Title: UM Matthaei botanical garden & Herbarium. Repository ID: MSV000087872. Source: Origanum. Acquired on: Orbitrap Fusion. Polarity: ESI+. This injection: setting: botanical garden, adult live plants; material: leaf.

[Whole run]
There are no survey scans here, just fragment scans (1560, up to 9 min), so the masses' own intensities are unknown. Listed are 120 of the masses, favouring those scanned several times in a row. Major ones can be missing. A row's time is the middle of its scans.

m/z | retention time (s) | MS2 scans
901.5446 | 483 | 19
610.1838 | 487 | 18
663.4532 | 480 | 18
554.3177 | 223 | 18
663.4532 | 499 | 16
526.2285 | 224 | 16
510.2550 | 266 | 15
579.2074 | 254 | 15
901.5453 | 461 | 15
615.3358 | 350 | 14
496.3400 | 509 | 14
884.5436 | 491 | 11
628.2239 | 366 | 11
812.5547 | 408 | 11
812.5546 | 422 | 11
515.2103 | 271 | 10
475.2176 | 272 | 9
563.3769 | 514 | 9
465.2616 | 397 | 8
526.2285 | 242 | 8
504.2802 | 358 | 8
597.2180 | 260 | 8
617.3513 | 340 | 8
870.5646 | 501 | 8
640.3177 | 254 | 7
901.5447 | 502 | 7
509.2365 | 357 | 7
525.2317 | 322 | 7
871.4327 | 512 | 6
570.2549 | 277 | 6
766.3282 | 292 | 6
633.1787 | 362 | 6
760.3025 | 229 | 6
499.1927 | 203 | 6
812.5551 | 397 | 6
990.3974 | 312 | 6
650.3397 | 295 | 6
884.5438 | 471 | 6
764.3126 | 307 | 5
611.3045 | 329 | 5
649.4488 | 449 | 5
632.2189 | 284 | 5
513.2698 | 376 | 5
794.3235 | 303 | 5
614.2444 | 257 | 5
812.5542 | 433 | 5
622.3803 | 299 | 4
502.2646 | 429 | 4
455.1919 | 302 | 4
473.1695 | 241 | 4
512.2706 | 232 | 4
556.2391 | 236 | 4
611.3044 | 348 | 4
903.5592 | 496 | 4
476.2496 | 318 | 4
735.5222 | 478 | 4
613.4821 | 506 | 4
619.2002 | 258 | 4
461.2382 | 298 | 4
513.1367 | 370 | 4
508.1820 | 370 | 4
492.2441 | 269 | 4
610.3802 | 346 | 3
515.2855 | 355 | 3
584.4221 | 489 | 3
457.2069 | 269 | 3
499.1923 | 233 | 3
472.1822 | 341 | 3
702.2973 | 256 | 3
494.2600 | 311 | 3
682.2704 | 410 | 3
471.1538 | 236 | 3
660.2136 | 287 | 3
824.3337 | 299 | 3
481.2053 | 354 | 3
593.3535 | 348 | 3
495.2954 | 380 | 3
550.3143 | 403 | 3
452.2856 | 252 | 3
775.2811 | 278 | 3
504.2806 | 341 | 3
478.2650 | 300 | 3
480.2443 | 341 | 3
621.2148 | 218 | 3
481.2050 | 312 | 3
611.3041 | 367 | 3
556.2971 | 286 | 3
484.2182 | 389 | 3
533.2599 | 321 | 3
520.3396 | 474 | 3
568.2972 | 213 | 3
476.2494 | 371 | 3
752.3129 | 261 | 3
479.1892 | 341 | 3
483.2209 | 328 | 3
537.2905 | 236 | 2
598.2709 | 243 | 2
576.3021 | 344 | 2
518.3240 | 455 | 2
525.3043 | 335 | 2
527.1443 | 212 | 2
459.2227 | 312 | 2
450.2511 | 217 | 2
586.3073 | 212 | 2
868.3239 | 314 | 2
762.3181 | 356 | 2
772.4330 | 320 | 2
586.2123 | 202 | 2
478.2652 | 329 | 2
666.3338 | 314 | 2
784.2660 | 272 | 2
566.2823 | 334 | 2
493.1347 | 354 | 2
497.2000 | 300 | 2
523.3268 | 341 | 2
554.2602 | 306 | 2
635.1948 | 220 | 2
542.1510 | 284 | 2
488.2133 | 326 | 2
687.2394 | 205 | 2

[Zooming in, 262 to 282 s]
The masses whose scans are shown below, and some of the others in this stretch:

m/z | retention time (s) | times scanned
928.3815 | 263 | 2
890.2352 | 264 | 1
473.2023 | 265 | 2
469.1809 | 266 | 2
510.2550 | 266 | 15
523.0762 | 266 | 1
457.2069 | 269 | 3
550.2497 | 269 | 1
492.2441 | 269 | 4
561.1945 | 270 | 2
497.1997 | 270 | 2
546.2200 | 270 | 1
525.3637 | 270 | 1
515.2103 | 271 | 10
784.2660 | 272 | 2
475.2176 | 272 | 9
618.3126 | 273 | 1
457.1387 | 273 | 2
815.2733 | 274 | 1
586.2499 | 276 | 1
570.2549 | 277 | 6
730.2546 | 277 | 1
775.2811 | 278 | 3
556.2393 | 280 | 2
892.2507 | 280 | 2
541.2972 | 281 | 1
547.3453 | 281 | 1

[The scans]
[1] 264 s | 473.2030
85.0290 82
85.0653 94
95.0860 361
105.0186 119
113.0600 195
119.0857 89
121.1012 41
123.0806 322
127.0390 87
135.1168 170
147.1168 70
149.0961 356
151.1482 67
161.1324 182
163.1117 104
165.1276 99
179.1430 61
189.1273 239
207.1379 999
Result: Likely formula C22H32O11 ([M+H]+, ion C22H33O11+). Confidence 0.91.
Peak assignments:
207.1379 C13H19O2+
189.1273 C13H17O+
179.1430 C12H19O+
165.1276 C11H17O+
163.1117 C11H15O+
161.1324 C12H17+
151.1482 C11H19+
149.0961 C10H13O+
147.1168 C11H15+
135.1168 C10H15+
123.0806 C8H11O+
121.1012 C9H13+
119.0857 C9H11+
113.0600 C6H9O2+
105.0186 C3H5O4+
95.0860 C7H11+
85.0653 C5H9O+
85.0290 C4H5O2+

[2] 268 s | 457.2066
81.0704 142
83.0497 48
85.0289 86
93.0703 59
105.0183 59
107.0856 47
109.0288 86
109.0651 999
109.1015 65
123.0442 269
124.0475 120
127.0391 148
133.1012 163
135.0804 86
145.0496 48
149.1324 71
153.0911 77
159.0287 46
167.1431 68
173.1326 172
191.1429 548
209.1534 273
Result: Composition C22H33O10+; not identified further. Confidence 0.99.
Peak assignments:
209.1534 C13H21O2+
191.1429 C13H19O+
173.1326 C13H17+
167.1431 C11H19O+
159.0287 C6H7O5+
153.0911 C9H13O2+
149.1324 C11H17+
145.0496 C6H9O4+
135.0804 C9H11O+
133.1012 C10H13+
123.0442 C7H7O2+
109.1015 C8H13+
109.0651 C7H9O+
109.0288 C6H5O2+
107.0856 C8H11+
105.0183 C3H5O4+
93.0703 C7H9+
85.0289 C4H5O2+
83.0497 C5H7O+
81.0704 C6H9+

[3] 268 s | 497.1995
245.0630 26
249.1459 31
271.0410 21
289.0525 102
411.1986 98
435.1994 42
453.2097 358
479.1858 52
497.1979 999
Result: Likely formula C22H34O11 ([M+Na]+, ion C22H34NaO11+). Confidence 0.95.
Peak assignments:
497.1979 C22H34NaO11+ precursor
453.2097 C21H34NaO9+ loss of CO2
435.1994 C21H32NaO8+ loss of CH2O3
411.1986 C19H32NaO8+ loss of C3H2O3
289.0525 C9H14NaO9+
249.1459 C13H22NaO3+
245.0630 C8H14NaO7+

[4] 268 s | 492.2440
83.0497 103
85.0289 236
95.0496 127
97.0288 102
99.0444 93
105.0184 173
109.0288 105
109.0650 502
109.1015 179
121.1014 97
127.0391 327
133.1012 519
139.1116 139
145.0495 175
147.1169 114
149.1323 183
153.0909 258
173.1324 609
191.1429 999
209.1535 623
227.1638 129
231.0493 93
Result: Appears at about the same time as scan 3, and together they fit one molecule, C22H34O11, as [M+Na]+ there and [M+NH4]+ here. That would make the ion C22H38NO11+.
Peak assignments:
231.0493 C9H11O7+
227.1638 C13H23O3+
209.1535 C13H21O2+
191.1429 C13H19O+
173.1324 C13H17+
153.0909 C9H13O2+
149.1323 C11H17+
147.1169 C11H15+
145.0495 C6H9O4+
139.1116 C9H15O+
133.1012 C10H13+
121.1014 C9H13+
109.1015 C8H13+
109.0650 C7H9O+
109.0288 C6H5O2+
105.0184 C3H5O4+
99.0444 C5H7O2+
97.0288 C5H5O2+
95.0496 C6H7O+
85.0289 C4H5O2+
83.0497 C5H7O+

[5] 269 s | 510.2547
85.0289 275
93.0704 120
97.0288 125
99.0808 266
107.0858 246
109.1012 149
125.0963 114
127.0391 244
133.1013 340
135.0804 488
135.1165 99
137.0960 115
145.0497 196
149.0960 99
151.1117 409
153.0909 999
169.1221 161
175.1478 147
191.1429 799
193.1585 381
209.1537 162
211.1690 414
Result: Likely formula C22H36O12 ([M+NH4]+, ion C22H40NO12+). Confidence 0.97.
Peak assignments:
211.1690 C13H23O2+
209.1537 C13H21O2+
193.1585 C13H21O+
191.1429 C13H19O+
175.1478 C13H19+
169.1221 C10H17O2+
153.0909 C9H13O2+
151.1117 C10H15O+
149.0960 C10H13O+
145.0497 C6H9O4+
137.0960 C9H13O+
135.1165 C10H15+
135.0804 C9H11O+
133.1013 C10H13+
125.0963 C8H13O+
109.1012 C8H13+
107.0858 C8H11+
99.0808 C6H11O+
97.0288 C5H5O2+
93.0704 C7H9+
85.0289 C4H5O2+

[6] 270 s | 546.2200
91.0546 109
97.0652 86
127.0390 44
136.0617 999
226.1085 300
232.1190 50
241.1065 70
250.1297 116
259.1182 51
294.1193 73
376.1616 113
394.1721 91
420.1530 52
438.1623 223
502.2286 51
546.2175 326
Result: Fragments with one fitting formula: 97.0652 C6H9O+, 91.0546 C7H7+. Formula: undetermined. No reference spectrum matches.

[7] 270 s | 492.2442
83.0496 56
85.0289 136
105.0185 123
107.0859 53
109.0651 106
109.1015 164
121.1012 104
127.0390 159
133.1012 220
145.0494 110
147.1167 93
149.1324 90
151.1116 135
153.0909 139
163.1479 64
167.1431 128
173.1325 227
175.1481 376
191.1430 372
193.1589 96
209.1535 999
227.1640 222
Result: Comes out with scan 3, and together they fit one molecule, C22H34O11, as [M+Na]+ there and [M+NH4]+ here. The ion is then C22H38NO11+.
Peak assignments:
227.1640 C13H23O3+
209.1535 C13H21O2+
193.1589 C13H21O+
191.1430 C13H19O+
175.1481 C13H19+
173.1325 C13H17+
167.1431 C11H19O+
163.1479 C12H19+
153.0909 C9H13O2+
151.1116 C10H15O+
149.1324 C11H17+
147.1167 C11H15+
145.0494 C6H9O4+
133.1012 C10H13+
121.1012 C9H13+
109.1015 C8H13+
109.0651 C7H9O+
107.0859 C8H11+
105.0185 C3H5O4+
85.0289 C4H5O2+
83.0496 C5H7O+

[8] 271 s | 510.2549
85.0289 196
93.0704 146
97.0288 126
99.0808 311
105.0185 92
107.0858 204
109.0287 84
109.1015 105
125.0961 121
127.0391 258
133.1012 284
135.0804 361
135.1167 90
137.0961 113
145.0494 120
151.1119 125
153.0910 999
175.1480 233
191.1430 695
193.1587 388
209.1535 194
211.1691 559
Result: Likely formula C22H36O12 ([M+NH4]+, ion C22H40NO12+). Confidence 0.97.
Peak assignments:
211.1691 C13H23O2+
209.1535 C13H21O2+
193.1587 C13H21O+
191.1430 C13H19O+
175.1480 C13H19+
153.0910 C9H13O2+
151.1119 C10H15O+
145.0494 C6H9O4+
137.0961 C9H13O+
135.1167 C10H15+
135.0804 C9H11O+
133.1012 C10H13+
125.0961 C8H13O+
109.1015 C8H13+
109.0287 C6H5O2+
107.0858 C8H11+
105.0185 C3H5O4+
99.0808 C6H11O+
97.0288 C5H5O2+
93.0704 C7H9+
85.0289 C4H5O2+

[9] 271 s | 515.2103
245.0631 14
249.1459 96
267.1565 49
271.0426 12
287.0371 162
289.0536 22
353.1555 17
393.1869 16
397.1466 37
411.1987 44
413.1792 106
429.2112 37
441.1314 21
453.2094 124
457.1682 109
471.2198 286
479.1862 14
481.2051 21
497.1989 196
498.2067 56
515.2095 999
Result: Likely formula C22H36O12 ([M+Na]+, ion C22H36NaO12+). Confidence 0.90.
Peak assignments:
515.2095 C22H36NaO12+ precursor
498.2067 C22H35NaO11+•
497.1989 C22H34NaO11+ loss of H2O
471.2198 C21H36NaO10+ loss of CO2
457.1682 C19H30NaO11+ loss of C3H6O
453.2094 C21H34NaO9+ loss of CH2O3
411.1987 C19H32NaO8+
397.1466 C17H26NaO9+
393.1869 C19H30NaO7+
289.0536 C9H14NaO9+
287.0371 C9H12NaO9+
271.0426 C9H12NaO8+
267.1565 C13H24NaO4+
249.1459 C13H22NaO3+
245.0631 C8H14NaO7+

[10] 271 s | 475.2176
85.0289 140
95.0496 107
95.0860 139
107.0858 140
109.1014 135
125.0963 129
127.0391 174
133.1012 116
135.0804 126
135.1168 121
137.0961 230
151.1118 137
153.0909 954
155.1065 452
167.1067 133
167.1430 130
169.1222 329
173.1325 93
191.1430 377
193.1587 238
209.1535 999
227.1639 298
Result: Comes out with scan 3, and together they fit one molecule, C22H34O11, as [M+Na]+ there and [M+H]+ here. So this ion is probably C22H35O11+.
Peak assignments:
227.1639 C13H23O3+
209.1535 C13H21O2+
193.1587 C13H21O+
191.1430 C13H19O+
173.1325 C13H17+
169.1222 C10H17O2+
167.1430 C11H19O+
167.1067 C10H15O2+
155.1065 C9H15O2+
153.0909 C9H13O2+
151.1118 C10H15O+
137.0961 C9H13O+
135.1168 C10H15+
135.0804 C9H11O+
133.1012 C10H13+
125.0963 C8H13O+
109.1014 C8H13+
107.0858 C8H11+
95.0860 C7H11+
95.0496 C6H7O+
85.0289 C4H5O2+

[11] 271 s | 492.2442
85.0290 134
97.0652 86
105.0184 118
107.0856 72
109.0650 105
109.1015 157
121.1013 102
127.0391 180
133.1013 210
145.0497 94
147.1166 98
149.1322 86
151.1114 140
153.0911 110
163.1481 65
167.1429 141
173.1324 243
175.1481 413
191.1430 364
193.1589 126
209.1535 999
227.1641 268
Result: Comes out with scan 3, and together they fit one molecule, C22H34O11, as [M+Na]+ there and [M+NH4]+ here. The ion is then C22H38NO11+.
Peak assignments:
227.1641 C13H23O3+
209.1535 C13H21O2+
193.1589 C13H21O+
191.1430 C13H19O+
175.1481 C13H19+
173.1324 C13H17+
167.1429 C11H19O+
163.1481 C12H19+
153.0911 C9H13O2+
151.1114 C10H15O+
149.1322 C11H17+
147.1166 C11H15+
145.0497 C6H9O4+
133.1013 C10H13+
121.1013 C9H13+
109.1015 C8H13+
109.0650 C7H9O+
107.0856 C8H11+
105.0184 C3H5O4+
97.0652 C6H9O+
85.0290 C4H5O2+

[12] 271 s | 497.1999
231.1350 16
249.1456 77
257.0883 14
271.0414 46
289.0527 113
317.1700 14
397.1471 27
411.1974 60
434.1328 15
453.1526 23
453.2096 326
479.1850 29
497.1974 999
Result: Likely formula C22H34O11 ([M+Na]+, ion C22H34NaO11+). Confidence 0.93.
Peak assignments:
497.1974 C22H34NaO11+ precursor
453.2096 C21H34NaO9+ loss of CO2
411.1974 C19H32NaO8+ loss of C3H2O3
397.1471 C17H26NaO9+
289.0527 C9H14NaO9+
271.0414 C9H12NaO8+
249.1456 C13H22NaO3+
231.1350 C13H20NaO2+

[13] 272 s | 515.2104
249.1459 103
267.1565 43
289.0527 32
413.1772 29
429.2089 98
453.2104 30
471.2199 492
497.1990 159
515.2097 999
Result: Likely formula C22H36O12 ([M+Na]+, ion C22H36NaO12+). Confidence 0.89.
Peak assignments:
515.2097 C22H36NaO12+ precursor
497.1990 C22H34NaO11+ loss of H2O
471.2199 C21H36NaO10+ loss of CO2
453.2104 C21H34NaO9+ loss of CH2O3
429.2089 C19H34NaO9+ loss of C3H2O3
413.1772 C18H30NaO9+
289.0527 C9H14NaO9+
267.1565 C13H24NaO4+
249.1459 C13H22NaO3+

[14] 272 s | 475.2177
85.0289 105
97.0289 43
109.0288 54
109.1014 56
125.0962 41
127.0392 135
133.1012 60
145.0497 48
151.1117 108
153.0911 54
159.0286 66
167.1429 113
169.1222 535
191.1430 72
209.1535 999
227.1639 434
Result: Elutes with scan 3, and the two masses fit one molecule, C22H34O11, as [M+Na]+ there and [M+H]+ here. That would make the ion C22H35O11+.
Peak assignments:
227.1639 C13H23O3+
209.1535 C13H21O2+
191.1430 C13H19O+
169.1222 C10H17O2+
167.1429 C11H19O+
159.0286 C6H7O5+
153.0911 C9H13O2+
151.1117 C10H15O+
145.0497 C6H9O4+
133.1012 C10H13+
125.0962 C8H13O+
109.1014 C8H13+
109.0288 C6H5O2+
97.0289 C5H5O2+
85.0289 C4H5O2+

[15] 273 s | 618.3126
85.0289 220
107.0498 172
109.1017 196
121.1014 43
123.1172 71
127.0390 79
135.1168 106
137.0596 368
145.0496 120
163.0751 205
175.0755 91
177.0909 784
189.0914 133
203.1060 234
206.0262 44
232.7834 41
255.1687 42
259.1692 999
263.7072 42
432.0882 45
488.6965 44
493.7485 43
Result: Likely formula C29H44O13 ([M+NH4]+, ion C29H48NO13+). Confidence 0.97.
Peak assignments:
259.1692 C17H23O2+
203.1060 C13H15O2+
189.0914 C12H13O2+
177.0909 C11H13O2+
175.0755 C11H11O2+
163.0751 C10H11O2+
145.0496 C6H9O4+
137.0596 C8H9O2+
135.1168 C10H15+
123.1172 C9H15+
121.1014 C9H13+
109.1017 C8H13+
107.0498 C7H7O+
85.0289 C4H5O2+

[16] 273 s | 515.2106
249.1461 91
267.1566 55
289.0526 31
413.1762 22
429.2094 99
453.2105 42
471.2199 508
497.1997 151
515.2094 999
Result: Likely formula C22H36O12 ([M+Na]+, ion C22H36NaO12+). Confidence 0.96.
Peak assignments:
515.2094 C22H36NaO12+ precursor
497.1997 C22H34NaO11+ loss of H2O
471.2199 C21H36NaO10+ loss of CO2
453.2105 C21H34NaO9+ loss of CH2O3
429.2094 C19H34NaO9+ loss of C3H2O3
289.0526 C9H14NaO9+
267.1566 C13H24NaO4+
249.1461 C13H22NaO3+

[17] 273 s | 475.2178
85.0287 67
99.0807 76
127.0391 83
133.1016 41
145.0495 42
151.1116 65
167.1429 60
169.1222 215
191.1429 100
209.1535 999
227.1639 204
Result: Appears at about the same time as scan 3, and the two masses fit one molecule, C22H34O11, as [M+Na]+ there and [M+H]+ here. That would make the ion C22H35O11+.
Peak assignments:
227.1639 C13H23O3+
209.1535 C13H21O2+
191.1429 C13H19O+
169.1222 C10H17O2+
167.1429 C11H19O+
151.1116 C10H15O+
145.0495 C6H9O4+
133.1016 C10H13+
99.0807 C6H11O+
85.0287 C4H5O2+

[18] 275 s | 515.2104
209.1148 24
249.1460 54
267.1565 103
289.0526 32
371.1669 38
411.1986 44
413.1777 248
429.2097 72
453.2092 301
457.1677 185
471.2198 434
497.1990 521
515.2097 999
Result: Likely formula C22H36O12 ([M+Na]+, ion C22H36NaO12+). Confidence 0.90.
Peak assignments:
515.2097 C22H36NaO12+ precursor
497.1990 C22H34NaO11+ loss of H2O
471.2198 C21H36NaO10+ loss of CO2
457.1677 C19H30NaO11+ loss of C3H6O
453.2092 C21H34NaO9+ loss of CH2O3
429.2097 C19H34NaO9+ loss of C3H2O3
413.1777 C18H30NaO9+
411.1986 C19H32NaO8+
371.1669 C16H28NaO8+
289.0526 C9H14NaO9+
267.1565 C13H24NaO4+
249.1460 C13H22NaO3+
209.1148 C10H18NaO3+

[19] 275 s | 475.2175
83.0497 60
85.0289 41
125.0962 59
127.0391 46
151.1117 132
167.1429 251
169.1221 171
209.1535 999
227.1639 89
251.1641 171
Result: Comes out with scan 3, and together they fit one molecule, C22H34O11, as [M+Na]+ there and [M+H]+ here. That would make the ion C22H35O11+.
Peak assignments:
251.1641 C15H23O3+
227.1639 C13H23O3+
209.1535 C13H21O2+
169.1221 C10H17O2+
167.1429 C11H19O+
151.1117 C10H15O+
125.0962 C8H13O+
85.0289 C4H5O2+
83.0497 C5H7O+

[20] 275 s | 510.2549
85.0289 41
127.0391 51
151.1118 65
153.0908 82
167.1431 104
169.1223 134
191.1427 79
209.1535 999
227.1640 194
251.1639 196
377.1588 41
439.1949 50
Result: Likely formula C22H36O12 ([M+NH4]+, ion C22H40NO12+). Confidence 0.95.
Peak assignments:
439.1949 C22H31O9+
377.1588 C20H25O7+
251.1639 C15H23O3+
227.1640 C13H23O3+
209.1535 C13H21O2+
191.1427 C13H19O+
169.1223 C10H17O2+
167.1431 C11H19O+
153.0908 C9H13O2+
151.1118 C10H15O+
85.0289 C4H5O2+

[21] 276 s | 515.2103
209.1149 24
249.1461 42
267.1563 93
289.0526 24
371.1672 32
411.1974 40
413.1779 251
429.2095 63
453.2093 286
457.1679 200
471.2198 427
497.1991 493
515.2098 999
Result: Likely formula C22H36O12 ([M+Na]+, ion C22H36NaO12+). Confidence 0.90.
Peak assignments:
515.2098 C22H36NaO12+ precursor
497.1991 C22H34NaO11+ loss of H2O
471.2198 C21H36NaO10+ loss of CO2
457.1679 C19H30NaO11+ loss of C3H6O
453.2093 C21H34NaO9+ loss of CH2O3
429.2095 C19H34NaO9+ loss of C3H2O3
413.1779 C18H30NaO9+
411.1974 C19H32NaO8+
371.1672 C16H28NaO8+
289.0526 C9H14NaO9+
267.1563 C13H24NaO4+
249.1461 C13H22NaO3+
209.1149 C10H18NaO3+

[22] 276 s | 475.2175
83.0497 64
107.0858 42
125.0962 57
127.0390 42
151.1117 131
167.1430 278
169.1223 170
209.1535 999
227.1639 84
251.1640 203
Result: Comes out with scan 3, and together they fit one molecule, C22H34O11, as [M+Na]+ there and [M+H]+ here. That would make the ion C22H35O11+.
Peak assignments:
251.1640 C15H23O3+
227.1639 C13H23O3+
209.1535 C13H21O2+
169.1223 C10H17O2+
167.1430 C11H19O+
151.1117 C10H15O+
125.0962 C8H13O+
107.0858 C8H11+
83.0497 C5H7O+

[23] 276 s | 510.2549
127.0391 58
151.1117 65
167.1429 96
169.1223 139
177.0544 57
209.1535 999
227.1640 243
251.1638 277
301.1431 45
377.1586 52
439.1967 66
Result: Likely formula C22H36O12 ([M+NH4]+, ion C22H40NO12+). Confidence 0.95.
Peak assignments:
439.1967 C22H31O9+
377.1586 C20H25O7+
251.1638 C15H23O3+
227.1640 C13H23O3+
209.1535 C13H21O2+
177.0544 C10H9O3+
169.1223 C10H17O2+
167.1429 C11H19O+
151.1117 C10H15O+

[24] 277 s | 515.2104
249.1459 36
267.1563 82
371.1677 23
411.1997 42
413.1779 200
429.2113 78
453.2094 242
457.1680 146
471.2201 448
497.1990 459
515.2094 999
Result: Likely formula C22H36O12 ([M+Na]+, ion C22H36NaO12+). Confidence 0.91.
Peak assignments:
515.2094 C22H36NaO12+ precursor
497.1990 C22H34NaO11+ loss of H2O
471.2201 C21H36NaO10+ loss of CO2
457.1680 C19H30NaO11+ loss of C3H6O
453.2094 C21H34NaO9+ loss of CH2O3
413.1779 C18H30NaO9+
371.1677 C16H28NaO8+
267.1563 C13H24NaO4+
249.1459 C13H22NaO3+

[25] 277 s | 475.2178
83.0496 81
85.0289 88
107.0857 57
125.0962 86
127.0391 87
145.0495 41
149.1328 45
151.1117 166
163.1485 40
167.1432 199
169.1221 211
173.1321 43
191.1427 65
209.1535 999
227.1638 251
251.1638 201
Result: Appears at about the same time as scan 3, and together they fit one molecule, C22H34O11, as [M+Na]+ there and [M+H]+ here. That would make the ion C22H35O11+.
Peak assignments:
251.1638 C15H23O3+
227.1638 C13H23O3+
209.1535 C13H21O2+
191.1427 C13H19O+
173.1321 C13H17+
169.1221 C10H17O2+
167.1432 C11H19O+
163.1485 C12H19+
151.1117 C10H15O+
149.1328 C11H17+
145.0495 C6H9O4+
125.0962 C8H13O+
107.0857 C8H11+
85.0289 C4H5O2+
83.0496 C5H7O+

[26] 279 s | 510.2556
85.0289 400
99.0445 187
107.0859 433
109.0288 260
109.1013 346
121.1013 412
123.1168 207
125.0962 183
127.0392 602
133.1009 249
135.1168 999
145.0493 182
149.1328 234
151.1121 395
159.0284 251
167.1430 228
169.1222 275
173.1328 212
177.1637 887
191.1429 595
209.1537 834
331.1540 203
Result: Likely formula C22H36O12 ([M+NH4]+, ion C22H40NO12+). Confidence 0.94.
Peak assignments:
331.1540 C19H23O5+
209.1537 C13H21O2+
191.1429 C13H19O+
177.1637 C13H21+
173.1328 C13H17+
169.1222 C10H17O2+
167.1430 C11H19O+
159.0284 C6H7O5+
151.1121 C10H15O+
149.1328 C11H17+
145.0493 C6H9O4+
135.1168 C10H15+
133.1009 C10H13+
125.0962 C8H13O+
123.1168 C9H15+
121.1013 C9H13+
109.1013 C8H13+
109.0288 C6H5O2+
107.0859 C8H11+
99.0445 C5H7O2+
85.0289 C4H5O2+

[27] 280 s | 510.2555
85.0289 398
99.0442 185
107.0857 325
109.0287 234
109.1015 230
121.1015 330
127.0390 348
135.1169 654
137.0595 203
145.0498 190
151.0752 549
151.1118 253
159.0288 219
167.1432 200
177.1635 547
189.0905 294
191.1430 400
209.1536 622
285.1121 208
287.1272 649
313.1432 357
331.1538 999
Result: Likely formula C22H36O12 ([M+NH4]+, ion C22H40NO12+). Confidence 0.93.
Peak assignments:
331.1538 C19H23O5+
209.1536 C13H21O2+
191.1430 C13H19O+
189.0905 C12H13O2+
177.1635 C13H21+
167.1432 C11H19O+
159.0288 C6H7O5+
151.1118 C10H15O+
151.0752 C9H11O2+
145.0498 C6H9O4+
137.0595 C8H9O2+
135.1169 C10H15+
121.1015 C9H13+
109.1015 C8H13+
109.0287 C6H5O2+
107.0857 C8H11+
99.0442 C5H7O2+
85.0289 C4H5O2+

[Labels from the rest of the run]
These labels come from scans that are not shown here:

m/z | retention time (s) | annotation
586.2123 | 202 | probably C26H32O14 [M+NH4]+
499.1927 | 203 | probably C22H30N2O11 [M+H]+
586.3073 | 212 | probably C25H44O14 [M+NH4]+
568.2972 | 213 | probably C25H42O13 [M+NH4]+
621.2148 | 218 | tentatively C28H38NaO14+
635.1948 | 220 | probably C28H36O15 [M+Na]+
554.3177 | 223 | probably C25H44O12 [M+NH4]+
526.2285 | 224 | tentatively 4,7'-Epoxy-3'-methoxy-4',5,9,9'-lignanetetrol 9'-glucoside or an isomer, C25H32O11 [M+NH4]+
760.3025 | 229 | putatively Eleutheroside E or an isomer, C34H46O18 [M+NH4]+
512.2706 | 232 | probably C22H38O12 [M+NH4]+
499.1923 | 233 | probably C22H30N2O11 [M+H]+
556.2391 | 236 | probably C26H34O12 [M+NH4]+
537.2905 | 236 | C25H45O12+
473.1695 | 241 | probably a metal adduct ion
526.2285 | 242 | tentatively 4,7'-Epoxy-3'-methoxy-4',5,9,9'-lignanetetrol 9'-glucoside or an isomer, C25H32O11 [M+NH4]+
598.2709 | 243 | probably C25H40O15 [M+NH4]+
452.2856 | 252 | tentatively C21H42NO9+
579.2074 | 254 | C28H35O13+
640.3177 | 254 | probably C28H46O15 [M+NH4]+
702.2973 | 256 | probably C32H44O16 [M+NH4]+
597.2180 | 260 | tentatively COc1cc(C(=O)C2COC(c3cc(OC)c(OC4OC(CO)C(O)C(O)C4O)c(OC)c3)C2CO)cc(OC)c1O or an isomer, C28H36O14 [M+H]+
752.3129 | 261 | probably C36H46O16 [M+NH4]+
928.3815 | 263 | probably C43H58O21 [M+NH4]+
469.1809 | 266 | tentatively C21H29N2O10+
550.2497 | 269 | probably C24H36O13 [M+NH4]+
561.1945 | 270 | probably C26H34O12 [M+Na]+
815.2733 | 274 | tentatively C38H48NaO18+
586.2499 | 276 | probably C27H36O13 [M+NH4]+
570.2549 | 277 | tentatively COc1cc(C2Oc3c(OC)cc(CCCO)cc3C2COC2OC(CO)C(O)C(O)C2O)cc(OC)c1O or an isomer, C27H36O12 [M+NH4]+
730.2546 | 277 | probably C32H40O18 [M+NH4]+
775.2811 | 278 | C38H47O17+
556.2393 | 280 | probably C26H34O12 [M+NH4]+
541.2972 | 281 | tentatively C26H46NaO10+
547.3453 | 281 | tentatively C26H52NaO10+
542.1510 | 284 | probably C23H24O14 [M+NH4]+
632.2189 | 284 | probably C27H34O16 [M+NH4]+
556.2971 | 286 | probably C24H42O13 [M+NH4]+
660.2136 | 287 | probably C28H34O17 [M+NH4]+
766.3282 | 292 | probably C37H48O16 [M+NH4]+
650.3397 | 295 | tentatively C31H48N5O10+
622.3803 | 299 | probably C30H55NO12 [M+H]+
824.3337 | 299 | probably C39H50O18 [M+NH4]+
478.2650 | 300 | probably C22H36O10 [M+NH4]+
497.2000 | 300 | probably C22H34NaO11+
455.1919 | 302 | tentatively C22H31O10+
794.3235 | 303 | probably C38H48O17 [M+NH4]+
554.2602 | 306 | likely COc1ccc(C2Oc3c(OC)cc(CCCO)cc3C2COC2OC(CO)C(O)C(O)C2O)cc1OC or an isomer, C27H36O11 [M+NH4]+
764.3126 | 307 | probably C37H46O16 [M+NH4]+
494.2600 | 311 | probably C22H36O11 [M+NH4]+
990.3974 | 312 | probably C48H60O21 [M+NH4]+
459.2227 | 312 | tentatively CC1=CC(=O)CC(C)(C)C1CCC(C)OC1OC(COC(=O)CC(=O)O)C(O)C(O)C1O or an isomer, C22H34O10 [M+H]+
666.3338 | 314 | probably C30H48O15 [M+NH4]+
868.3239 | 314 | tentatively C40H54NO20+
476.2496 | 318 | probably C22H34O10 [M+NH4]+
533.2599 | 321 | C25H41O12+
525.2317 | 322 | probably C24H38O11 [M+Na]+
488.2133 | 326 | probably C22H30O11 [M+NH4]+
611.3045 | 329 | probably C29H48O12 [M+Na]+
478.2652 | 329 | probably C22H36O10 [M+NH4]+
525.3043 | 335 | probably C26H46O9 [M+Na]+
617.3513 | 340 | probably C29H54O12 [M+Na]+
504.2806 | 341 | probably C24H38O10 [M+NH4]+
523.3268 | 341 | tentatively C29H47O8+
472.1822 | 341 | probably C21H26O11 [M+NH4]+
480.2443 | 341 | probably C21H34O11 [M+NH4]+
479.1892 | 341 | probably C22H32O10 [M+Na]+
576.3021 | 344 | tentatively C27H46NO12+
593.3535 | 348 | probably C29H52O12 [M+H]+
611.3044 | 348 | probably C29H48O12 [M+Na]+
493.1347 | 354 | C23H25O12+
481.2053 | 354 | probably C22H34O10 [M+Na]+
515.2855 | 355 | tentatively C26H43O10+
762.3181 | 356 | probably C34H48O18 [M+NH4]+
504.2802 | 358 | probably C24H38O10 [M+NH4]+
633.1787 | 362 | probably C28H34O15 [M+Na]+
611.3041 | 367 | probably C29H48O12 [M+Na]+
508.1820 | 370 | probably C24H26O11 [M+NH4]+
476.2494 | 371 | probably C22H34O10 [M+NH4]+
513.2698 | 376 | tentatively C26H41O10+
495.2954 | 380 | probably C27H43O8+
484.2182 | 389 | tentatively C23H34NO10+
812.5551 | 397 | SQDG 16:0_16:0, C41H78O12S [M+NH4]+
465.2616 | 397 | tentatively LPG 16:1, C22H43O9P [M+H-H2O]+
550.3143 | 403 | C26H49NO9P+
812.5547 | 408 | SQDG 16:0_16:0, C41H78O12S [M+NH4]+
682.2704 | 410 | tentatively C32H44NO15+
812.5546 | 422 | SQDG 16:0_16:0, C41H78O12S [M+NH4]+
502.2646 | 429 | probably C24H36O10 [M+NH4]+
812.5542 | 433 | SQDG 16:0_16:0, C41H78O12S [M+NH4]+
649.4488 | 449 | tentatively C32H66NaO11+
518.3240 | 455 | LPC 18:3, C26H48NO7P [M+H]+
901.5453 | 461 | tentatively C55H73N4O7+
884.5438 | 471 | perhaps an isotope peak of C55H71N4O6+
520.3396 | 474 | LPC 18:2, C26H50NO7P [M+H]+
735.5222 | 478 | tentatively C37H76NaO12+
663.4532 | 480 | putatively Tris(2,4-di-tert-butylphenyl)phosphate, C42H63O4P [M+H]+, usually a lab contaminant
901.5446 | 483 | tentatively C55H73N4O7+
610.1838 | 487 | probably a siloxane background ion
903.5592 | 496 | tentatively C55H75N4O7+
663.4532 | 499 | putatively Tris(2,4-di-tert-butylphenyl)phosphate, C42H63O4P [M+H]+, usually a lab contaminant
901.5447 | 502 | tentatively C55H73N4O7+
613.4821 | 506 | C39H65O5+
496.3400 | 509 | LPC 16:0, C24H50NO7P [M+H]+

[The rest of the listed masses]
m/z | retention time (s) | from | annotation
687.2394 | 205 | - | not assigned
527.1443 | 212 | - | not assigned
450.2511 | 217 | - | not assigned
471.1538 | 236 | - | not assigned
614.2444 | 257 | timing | probably [M+NH4]+ of the molecule that gives 597.2180 (C28H36O14)
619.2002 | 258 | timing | probably [M+Na]+ of the molecule that gives 597.2180 (C28H36O14)
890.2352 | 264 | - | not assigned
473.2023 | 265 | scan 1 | probably C22H32O11 [M+H]+
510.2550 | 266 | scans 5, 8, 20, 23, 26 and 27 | probably C22H36O12 [M+NH4]+
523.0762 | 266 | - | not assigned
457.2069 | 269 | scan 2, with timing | probably [M+H-2H2O]+ of the molecule that gives 510.2550 (C22H36O12)
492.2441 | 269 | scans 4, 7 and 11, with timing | probably [M+NH4]+ of the molecule that gives 475.2176 (C22H34O11)
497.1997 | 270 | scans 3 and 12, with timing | probably [M+Na]+ of the molecule that gives 475.2176 (C22H34O11)
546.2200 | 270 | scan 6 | not assigned
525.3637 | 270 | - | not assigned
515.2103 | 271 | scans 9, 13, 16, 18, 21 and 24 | probably C22H36O12 [M+Na]+
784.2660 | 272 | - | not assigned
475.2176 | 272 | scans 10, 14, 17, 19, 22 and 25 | probably C22H34O11 [M+H]+
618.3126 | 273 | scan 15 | probably C29H44O13 [M+NH4]+
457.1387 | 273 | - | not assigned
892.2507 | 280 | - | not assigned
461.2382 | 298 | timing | probably [M+H]+ of the molecule that gives 478.2650 (C22H36O10)
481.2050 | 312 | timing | probably [M+Na]+ of the molecule that gives 459.2227 (C22H34O10)
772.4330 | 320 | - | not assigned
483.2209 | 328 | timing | probably [M+Na]+ of the molecule that gives 478.2652 (C22H36O10)
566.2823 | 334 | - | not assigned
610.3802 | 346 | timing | probably [M+NH4]+ of the molecule that gives 593.3535 (C29H52O12)
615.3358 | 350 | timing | probably [M+Na]+ of the molecule that gives 593.3535 (C29H52O12)
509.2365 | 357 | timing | probably [M+Na]+ of the molecule that gives 504.2802 (C24H38O10)
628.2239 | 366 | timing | probably [M+NH4]+ of the molecule that gives 633.1787 (C28H34O15)
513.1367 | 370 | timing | probably [M+Na]+ of the molecule that gives 508.1820 (C24H26O11)
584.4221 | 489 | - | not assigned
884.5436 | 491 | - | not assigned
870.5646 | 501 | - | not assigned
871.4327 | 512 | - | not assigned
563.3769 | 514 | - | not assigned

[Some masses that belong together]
- At 260 s, 3 masses probably come from one molecule, tentatively COc1cc(C(=O)C2COC(c3cc(OC)c(OC4OC(CO)C(O)C(O)C4O)c(OC)c3)C2CO)cc(OC)c1O or an isomer (C28H36O14): 597.2180 [M+H]+, 619.2002 [M+Na]+ and 614.2444 [M+NH4]+.
- At 266 s, 2 masses probably come from one molecule, C22H36O12: 510.2550 [M+NH4]+ and 457.2069 [M+H-2H2O]+.
- At 272 s, 3 masses probably come from one molecule, C22H34O11: 475.2176 [M+H]+, 497.1997 [M+Na]+ and 492.2441 [M+NH4]+.
- At 300 s, 2 masses probably come from one molecule, C22H36O10: 478.2650 [M+NH4]+ and 461.2382 [M+H]+.
- At 312 s, 2 masses probably come from one molecule, tentatively CC1=CC(=O)CC(C)(C)C1CCC(C)OC1OC(COC(=O)CC(=O)O)C(O)C(O)C1O or an isomer (C22H34O10): 459.2227 [M+H]+ and 481.2050 [M+Na]+.
- At 329 s, 2 masses probably come from one molecule, C22H36O10: 478.2652 [M+NH4]+ and 483.2209 [M+Na]+.
- At 348 s, 3 masses probably come from one molecule, C29H52O12: 593.3535 [M+H]+, 615.3358 [M+Na]+ and 610.3802 [M+NH4]+.
- At 358 s, 2 masses probably come from one molecule, C24H38O10: 504.2802 [M+NH4]+ and 509.2365 [M+Na]+.
- At 362 s, 2 masses probably come from one molecule, C28H34O15: 633.1787 [M+Na]+ and 628.2239 [M+NH4]+.
- At 370 s, 2 masses probably come from one molecule, C24H26O11: 508.1820 [M+NH4]+ and 513.1367 [M+Na]+.